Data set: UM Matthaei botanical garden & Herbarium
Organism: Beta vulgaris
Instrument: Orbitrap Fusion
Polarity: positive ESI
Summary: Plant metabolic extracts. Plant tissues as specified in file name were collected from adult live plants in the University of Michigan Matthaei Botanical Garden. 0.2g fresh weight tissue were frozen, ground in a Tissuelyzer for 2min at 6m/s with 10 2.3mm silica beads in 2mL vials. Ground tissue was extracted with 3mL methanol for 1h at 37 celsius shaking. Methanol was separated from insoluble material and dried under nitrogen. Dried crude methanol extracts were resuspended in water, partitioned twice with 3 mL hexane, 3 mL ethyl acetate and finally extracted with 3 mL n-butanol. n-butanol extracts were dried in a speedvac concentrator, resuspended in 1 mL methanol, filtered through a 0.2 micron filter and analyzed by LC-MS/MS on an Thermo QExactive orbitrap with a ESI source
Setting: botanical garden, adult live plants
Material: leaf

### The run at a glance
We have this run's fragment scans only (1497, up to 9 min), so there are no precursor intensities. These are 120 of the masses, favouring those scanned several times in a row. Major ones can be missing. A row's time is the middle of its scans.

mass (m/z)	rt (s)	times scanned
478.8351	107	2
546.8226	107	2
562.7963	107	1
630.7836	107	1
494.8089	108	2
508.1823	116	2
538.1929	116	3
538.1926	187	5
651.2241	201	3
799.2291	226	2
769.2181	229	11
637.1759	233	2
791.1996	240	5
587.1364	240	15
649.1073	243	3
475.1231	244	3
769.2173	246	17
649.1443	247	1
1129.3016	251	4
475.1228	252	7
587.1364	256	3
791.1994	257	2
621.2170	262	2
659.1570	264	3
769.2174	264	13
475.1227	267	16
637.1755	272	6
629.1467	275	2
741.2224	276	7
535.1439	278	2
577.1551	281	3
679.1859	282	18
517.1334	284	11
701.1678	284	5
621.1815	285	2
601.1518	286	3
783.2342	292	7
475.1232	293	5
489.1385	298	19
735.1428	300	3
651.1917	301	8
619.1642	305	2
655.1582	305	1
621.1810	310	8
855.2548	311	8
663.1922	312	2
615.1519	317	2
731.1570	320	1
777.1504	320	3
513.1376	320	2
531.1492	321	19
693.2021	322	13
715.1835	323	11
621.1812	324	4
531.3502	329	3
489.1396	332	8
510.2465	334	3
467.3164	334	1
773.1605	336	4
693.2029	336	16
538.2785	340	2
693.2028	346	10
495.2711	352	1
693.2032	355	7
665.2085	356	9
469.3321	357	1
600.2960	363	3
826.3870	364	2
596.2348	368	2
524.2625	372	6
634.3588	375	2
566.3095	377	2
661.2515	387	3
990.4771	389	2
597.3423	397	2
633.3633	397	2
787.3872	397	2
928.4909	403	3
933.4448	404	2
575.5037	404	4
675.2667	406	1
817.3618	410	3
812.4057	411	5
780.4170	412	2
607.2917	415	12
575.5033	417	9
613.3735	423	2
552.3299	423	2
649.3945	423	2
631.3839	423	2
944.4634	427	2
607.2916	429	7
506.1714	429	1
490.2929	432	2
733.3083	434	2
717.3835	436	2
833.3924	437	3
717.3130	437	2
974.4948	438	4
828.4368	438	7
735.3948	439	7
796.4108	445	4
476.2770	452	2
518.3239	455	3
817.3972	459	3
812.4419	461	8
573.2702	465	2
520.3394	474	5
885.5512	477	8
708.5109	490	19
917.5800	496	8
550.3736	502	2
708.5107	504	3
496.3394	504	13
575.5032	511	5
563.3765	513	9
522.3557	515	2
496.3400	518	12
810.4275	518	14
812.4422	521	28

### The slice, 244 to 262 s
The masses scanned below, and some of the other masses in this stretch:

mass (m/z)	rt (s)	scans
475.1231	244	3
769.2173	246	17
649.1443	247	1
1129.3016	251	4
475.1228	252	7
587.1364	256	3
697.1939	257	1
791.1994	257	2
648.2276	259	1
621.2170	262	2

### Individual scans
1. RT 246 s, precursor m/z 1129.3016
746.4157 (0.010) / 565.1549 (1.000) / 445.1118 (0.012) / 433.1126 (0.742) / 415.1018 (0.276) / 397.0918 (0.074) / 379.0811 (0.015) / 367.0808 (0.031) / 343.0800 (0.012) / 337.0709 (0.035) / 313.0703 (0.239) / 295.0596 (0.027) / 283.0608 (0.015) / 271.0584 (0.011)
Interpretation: Ion formula C52H57O28+; adduct and structure open.
Peaks:
  313.0703 C17H13O6+
  397.0918 C21H17O8+
  415.1018 C21H19O9+
  433.1126 C21H21O10+

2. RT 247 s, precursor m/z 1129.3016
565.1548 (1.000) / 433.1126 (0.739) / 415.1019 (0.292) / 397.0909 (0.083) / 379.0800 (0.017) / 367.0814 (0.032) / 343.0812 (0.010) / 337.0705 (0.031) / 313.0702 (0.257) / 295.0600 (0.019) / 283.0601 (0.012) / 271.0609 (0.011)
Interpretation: Ion formula C52H57O28+; adduct and structure open.
Peaks:
  313.0702 C17H13O6+
  397.0909 C21H17O8+
  415.1019 C21H19O9+
  433.1126 C21H21O10+

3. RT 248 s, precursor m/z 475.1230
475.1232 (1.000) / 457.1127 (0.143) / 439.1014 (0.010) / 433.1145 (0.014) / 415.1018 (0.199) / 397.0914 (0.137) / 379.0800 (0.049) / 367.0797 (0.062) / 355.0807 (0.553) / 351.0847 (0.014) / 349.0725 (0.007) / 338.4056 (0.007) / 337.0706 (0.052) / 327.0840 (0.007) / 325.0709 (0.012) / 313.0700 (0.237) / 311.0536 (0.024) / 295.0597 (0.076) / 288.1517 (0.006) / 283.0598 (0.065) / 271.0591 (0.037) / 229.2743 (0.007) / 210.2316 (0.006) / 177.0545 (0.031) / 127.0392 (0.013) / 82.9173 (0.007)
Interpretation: Ion formula C23H23O11+; adduct and structure open.
Peaks:
  177.0545 C10H9O3+
  271.0591 C15H11O5+
  283.0598 C16H11O5+
  295.0597 C17H11O5+
  313.0700 C17H13O6+
  337.0706 C19H13O6+
  355.0807 C19H15O7+
  367.0797 C20H15O7+
  379.0800 C21H15O7+
  397.0914 C21H17O8+ loss of C2H6O3
  415.1018 C21H19O9+ loss of C2H4O2
  457.1127 C23H21O10+ loss of H2O
  475.1232 C23H23O11+ precursor

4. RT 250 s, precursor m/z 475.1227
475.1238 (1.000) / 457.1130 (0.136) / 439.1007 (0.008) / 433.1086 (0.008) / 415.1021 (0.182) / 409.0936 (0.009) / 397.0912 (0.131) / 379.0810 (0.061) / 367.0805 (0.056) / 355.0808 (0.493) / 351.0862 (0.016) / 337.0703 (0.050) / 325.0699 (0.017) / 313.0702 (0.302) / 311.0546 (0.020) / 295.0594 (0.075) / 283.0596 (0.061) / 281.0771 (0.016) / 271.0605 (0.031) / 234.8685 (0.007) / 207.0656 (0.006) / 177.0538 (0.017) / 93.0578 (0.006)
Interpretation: Ion formula C23H23O11+; adduct and structure open.
Peaks:
  271.0605 C15H11O5+
  283.0596 C16H11O5+
  295.0594 C17H11O5+
  311.0546 C17H11O6+
  313.0702 C17H13O6+
  337.0703 C19H13O6+
  355.0808 C19H15O7+
  367.0805 C20H15O7+
  379.0810 C21H15O7+
  397.0912 C21H17O8+ loss of C2H6O3
  415.1021 C21H19O9+ loss of C2H4O2
  457.1130 C23H21O10+ loss of H2O
  475.1238 C23H23O11+ precursor

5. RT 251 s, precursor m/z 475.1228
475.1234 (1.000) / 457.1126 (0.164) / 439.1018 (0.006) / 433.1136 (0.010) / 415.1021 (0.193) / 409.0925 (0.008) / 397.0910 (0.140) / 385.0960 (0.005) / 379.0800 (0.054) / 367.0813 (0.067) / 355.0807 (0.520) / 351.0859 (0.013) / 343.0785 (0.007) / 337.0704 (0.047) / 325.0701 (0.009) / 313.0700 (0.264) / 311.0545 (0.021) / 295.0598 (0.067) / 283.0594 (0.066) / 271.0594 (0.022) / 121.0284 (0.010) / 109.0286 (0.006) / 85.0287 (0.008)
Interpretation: Ion formula C23H23O11+; adduct and structure open. Class: Flavonoids.
Peaks:
  271.0594 C15H11O5+
  283.0594 C16H11O5+
  295.0598 C17H11O5+
  311.0545 C17H11O6+
  313.0700 C17H13O6+
  337.0704 C19H13O6+
  355.0807 C19H15O7+
  367.0813 C20H15O7+
  379.0800 C21H15O7+
  397.0910 C21H17O8+ loss of C2H6O3
  415.1021 C21H19O9+ loss of C2H4O2
  457.1126 C23H21O10+ loss of H2O
  475.1234 C23H23O11+ precursor

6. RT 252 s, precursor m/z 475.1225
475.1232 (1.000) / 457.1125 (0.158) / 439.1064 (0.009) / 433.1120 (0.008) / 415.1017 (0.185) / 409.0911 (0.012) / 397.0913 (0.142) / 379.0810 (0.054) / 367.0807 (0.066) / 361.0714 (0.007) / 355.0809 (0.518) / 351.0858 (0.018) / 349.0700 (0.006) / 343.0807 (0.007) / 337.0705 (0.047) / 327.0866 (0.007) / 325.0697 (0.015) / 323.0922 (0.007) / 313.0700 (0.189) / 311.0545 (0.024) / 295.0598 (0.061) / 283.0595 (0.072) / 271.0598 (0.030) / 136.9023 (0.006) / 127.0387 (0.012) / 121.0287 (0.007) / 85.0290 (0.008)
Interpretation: Ion formula C23H23O11+; adduct and structure open. Class: Flavonoids.
Peaks:
  271.0598 C15H11O5+
  283.0595 C16H11O5+
  295.0598 C17H11O5+
  311.0545 C17H11O6+
  313.0700 C17H13O6+
  337.0705 C19H13O6+
  355.0809 C19H15O7+
  367.0807 C20H15O7+
  379.0810 C21H15O7+
  397.0913 C21H17O8+ loss of C2H6O3
  415.1017 C21H19O9+ loss of C2H4O2
  457.1125 C23H21O10+ loss of H2O
  475.1232 C23H23O11+ precursor

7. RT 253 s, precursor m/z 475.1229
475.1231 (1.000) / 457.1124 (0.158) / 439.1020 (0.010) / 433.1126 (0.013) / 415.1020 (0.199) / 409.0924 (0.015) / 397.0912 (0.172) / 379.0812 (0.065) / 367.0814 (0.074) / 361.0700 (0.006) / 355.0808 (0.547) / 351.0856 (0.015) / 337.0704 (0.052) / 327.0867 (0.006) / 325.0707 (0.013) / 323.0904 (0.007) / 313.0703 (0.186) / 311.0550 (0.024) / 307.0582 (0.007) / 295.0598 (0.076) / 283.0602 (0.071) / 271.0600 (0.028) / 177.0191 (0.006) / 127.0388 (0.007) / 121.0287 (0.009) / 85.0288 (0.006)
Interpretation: Ion formula C23H23O11+; adduct and structure open. May be an in-source fragment.
Peaks:
  271.0600 C15H11O5+
  283.0602 C16H11O5+
  295.0598 C17H11O5+
  311.0550 C17H11O6+
  313.0703 C17H13O6+
  337.0704 C19H13O6+
  355.0808 C19H15O7+
  367.0814 C20H15O7+
  379.0812 C21H15O7+
  397.0912 C21H17O8+ loss of C2H6O3
  415.1020 C21H19O9+ loss of C2H4O2
  457.1124 C23H21O10+ loss of H2O
  475.1231 C23H23O11+ precursor

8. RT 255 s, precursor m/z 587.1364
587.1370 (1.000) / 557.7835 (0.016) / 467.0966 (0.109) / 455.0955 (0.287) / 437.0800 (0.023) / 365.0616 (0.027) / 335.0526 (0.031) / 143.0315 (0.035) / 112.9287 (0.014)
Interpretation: C26H28NaO14+; most likely C26H28O14 as [M+Na]+. No structure assigned.
Peaks:
  143.0315 C4H8NaO4+
  335.0526 C17H12NaO6+
  455.0955 C21H20NaO10+
  587.1370 C26H28NaO14+ precursor
Possible structures for C26H28O14 [M+Na]+ (probability):
  O=c1cc(-c2ccc(O)cc2)oc2c(C3OC(CO)C(O)C(O)C3OC3OC(CO)C(O)C3O)c(O)cc(O)c12: 0.28
  O=c1cc(-c2ccc(O)cc2)oc2c(C3OC(CO)C(O)C(O)C3OC3OCC(O)C(O)C3O)c(O)cc(O)c12: 0.04
  not listed: 0.68

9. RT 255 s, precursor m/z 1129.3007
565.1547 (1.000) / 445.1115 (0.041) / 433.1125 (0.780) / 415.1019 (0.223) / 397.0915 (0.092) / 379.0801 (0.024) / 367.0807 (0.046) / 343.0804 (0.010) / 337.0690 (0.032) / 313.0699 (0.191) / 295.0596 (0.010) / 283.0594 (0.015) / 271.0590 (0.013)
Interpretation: Elutes with scan 8, and together they fit one molecule, C26H28O14, as [M+Na]+ there and [2M+H]+ here. The ion is then C52H57O28+.
Peaks:
  313.0699 C17H13O6+
  367.0807 C20H15O7+
  397.0915 C21H17O8+
  415.1019 C21H19O9+
  433.1125 C21H21O10+
  445.1115 C22H21O10+

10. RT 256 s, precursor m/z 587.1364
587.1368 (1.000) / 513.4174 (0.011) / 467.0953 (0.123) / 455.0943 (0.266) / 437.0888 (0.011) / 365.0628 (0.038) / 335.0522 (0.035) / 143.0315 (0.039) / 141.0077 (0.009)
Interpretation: C26H28NaO14+; most likely C26H28O14 as [M+Na]+. No structure assigned. Class: Flavonoids.
Peaks:
  143.0315 C4H8NaO4+
  335.0522 C17H12NaO6+
  365.0628 C18H14NaO7+
  455.0943 C21H20NaO10+
  587.1368 C26H28NaO14+ precursor
Possible structures for C26H28O14 [M+Na]+ (probability):
  O=c1cc(-c2ccc(O)cc2)oc2c(C3OC(CO)C(O)C(O)C3OC3OC(CO)C(O)C3O)c(O)cc(O)c12: 0.28
  O=c1cc(-c2ccc(O)cc2)oc2c(C3OC(CO)C(O)C(O)C3OC3OCC(O)C(O)C3O)c(O)cc(O)c12: 0.04
  not listed: 0.68

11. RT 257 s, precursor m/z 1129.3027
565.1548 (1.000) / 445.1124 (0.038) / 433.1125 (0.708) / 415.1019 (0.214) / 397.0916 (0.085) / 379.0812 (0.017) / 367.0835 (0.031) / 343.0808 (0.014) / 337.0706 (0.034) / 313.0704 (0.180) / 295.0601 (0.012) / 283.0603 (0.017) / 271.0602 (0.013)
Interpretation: Elutes with scan 8, and the two masses fit one molecule, C26H28O14, as [M+Na]+ there and [2M+H]+ here. That would make the ion C52H57O28+.
Peaks:
  313.0704 C17H13O6+
  397.0916 C21H17O8+
  415.1019 C21H19O9+
  433.1125 C21H21O10+

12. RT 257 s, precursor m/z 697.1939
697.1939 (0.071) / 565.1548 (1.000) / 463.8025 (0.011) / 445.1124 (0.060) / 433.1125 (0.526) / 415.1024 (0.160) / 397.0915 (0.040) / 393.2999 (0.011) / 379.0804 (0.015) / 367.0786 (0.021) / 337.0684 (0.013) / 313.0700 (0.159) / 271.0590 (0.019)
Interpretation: C31H37O18+; most likely C31H36O18 as [M+H]+. No structure assigned.
Peaks:
  313.0700 C17H13O6+
  397.0915 C21H17O8+
  415.1024 C21H19O9+
  433.1125 C21H21O10+
  445.1124 C22H21O10+
  565.1548 C26H29O14+
  697.1939 C31H37O18+ precursor

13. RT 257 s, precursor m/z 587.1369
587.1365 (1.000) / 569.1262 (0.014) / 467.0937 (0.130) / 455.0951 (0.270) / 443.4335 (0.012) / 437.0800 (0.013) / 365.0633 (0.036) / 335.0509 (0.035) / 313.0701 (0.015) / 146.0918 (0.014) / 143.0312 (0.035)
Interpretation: C26H28NaO14+; most likely C26H28O14 as [M+Na]+. No structure assigned. Class: Flavonoids.
Peaks:
  143.0312 C4H8NaO4+
  365.0633 C18H14NaO7+
  455.0951 C21H20NaO10+
  467.0937 C22H20NaO10+
  569.1262 C26H26NaO13+ loss of H2O
  587.1365 C26H28NaO14+ precursor
Possible structures for C26H28O14 [M+Na]+ (probability):
  O=c1cc(-c2ccc(O)cc2)oc2c(C3OC(CO)C(O)C(O)C3OC3OC(CO)C(O)C3O)c(O)cc(O)c12: 0.28
  O=c1cc(-c2ccc(O)cc2)oc2c(C3OC(CO)C(O)C(O)C3OC3OCC(O)C(O)C3O)c(O)cc(O)c12: 0.04
  not listed: 0.68

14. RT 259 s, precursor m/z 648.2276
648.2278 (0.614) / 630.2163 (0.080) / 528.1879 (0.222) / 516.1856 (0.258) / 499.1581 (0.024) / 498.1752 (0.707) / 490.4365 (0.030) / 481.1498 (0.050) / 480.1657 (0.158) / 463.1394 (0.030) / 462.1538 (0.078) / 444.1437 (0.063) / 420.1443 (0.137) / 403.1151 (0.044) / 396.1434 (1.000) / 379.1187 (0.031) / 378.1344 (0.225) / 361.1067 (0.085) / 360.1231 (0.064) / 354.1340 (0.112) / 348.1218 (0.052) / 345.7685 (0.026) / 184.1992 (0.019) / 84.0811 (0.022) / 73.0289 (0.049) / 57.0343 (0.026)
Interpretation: Precursor loses C5H8O4 to 516.1856. Tentative formulas, best first: C31H38NO14+ 0.82. Assuming C31H38NO14+: assigned ions: 630.2163 C31H36NO13+, 528.1879 C27H30NO10+, 516.1856 C26H30NO10+, 498.1752 C26H28NO9+, 481.1498 C26H25O9+, 480.1657 C26H26NO8+, 420.1443 C24H22NO6+, 396.1434 C22H22NO6+, 378.1344 C22H20NO5+, 361.1067 C22H17O5+, 360.1231 C22H18NO4+, 354.1340 C20H20NO5+, 348.1218 C21H18NO4+, 73.0289 C3H5O2+. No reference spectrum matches. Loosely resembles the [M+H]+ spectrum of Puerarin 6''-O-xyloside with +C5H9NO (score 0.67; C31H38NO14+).

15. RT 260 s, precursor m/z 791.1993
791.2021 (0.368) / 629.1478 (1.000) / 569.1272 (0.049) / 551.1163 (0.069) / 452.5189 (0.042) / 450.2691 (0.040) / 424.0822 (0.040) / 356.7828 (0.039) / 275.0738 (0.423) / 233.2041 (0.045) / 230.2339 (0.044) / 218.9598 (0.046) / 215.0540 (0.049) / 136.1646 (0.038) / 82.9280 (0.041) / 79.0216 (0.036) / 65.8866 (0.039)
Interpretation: C34H40NaO20+; most likely C34H40O20 as [M+Na]+. No structure assigned.
Peaks:
  275.0738 C9H16NaO8+
  551.1163 C26H24NaO12+
  629.1478 C28H30NaO15+
  791.2021 C34H40NaO20+ precursor

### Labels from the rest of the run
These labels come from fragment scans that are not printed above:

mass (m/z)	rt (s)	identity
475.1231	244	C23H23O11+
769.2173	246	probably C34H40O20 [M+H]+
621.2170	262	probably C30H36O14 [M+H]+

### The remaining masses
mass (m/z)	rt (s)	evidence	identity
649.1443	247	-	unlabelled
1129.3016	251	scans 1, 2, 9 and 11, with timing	probably [2M+H]+ of the molecule that gives 587.1364 (C26H28O14)
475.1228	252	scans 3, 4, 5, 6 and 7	C23H23O11+
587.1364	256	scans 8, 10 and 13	probably C26H28O14 [M+Na]+
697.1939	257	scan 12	probably C31H36O18 [M+H]+
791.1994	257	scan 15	probably C34H40O20 [M+Na]+
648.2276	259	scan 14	unlabelled

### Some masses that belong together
- At 256 s, 2 masses probably come from one molecule, C26H28O14: 587.1364 [M+Na]+ and 1129.3016 [2M+H]+.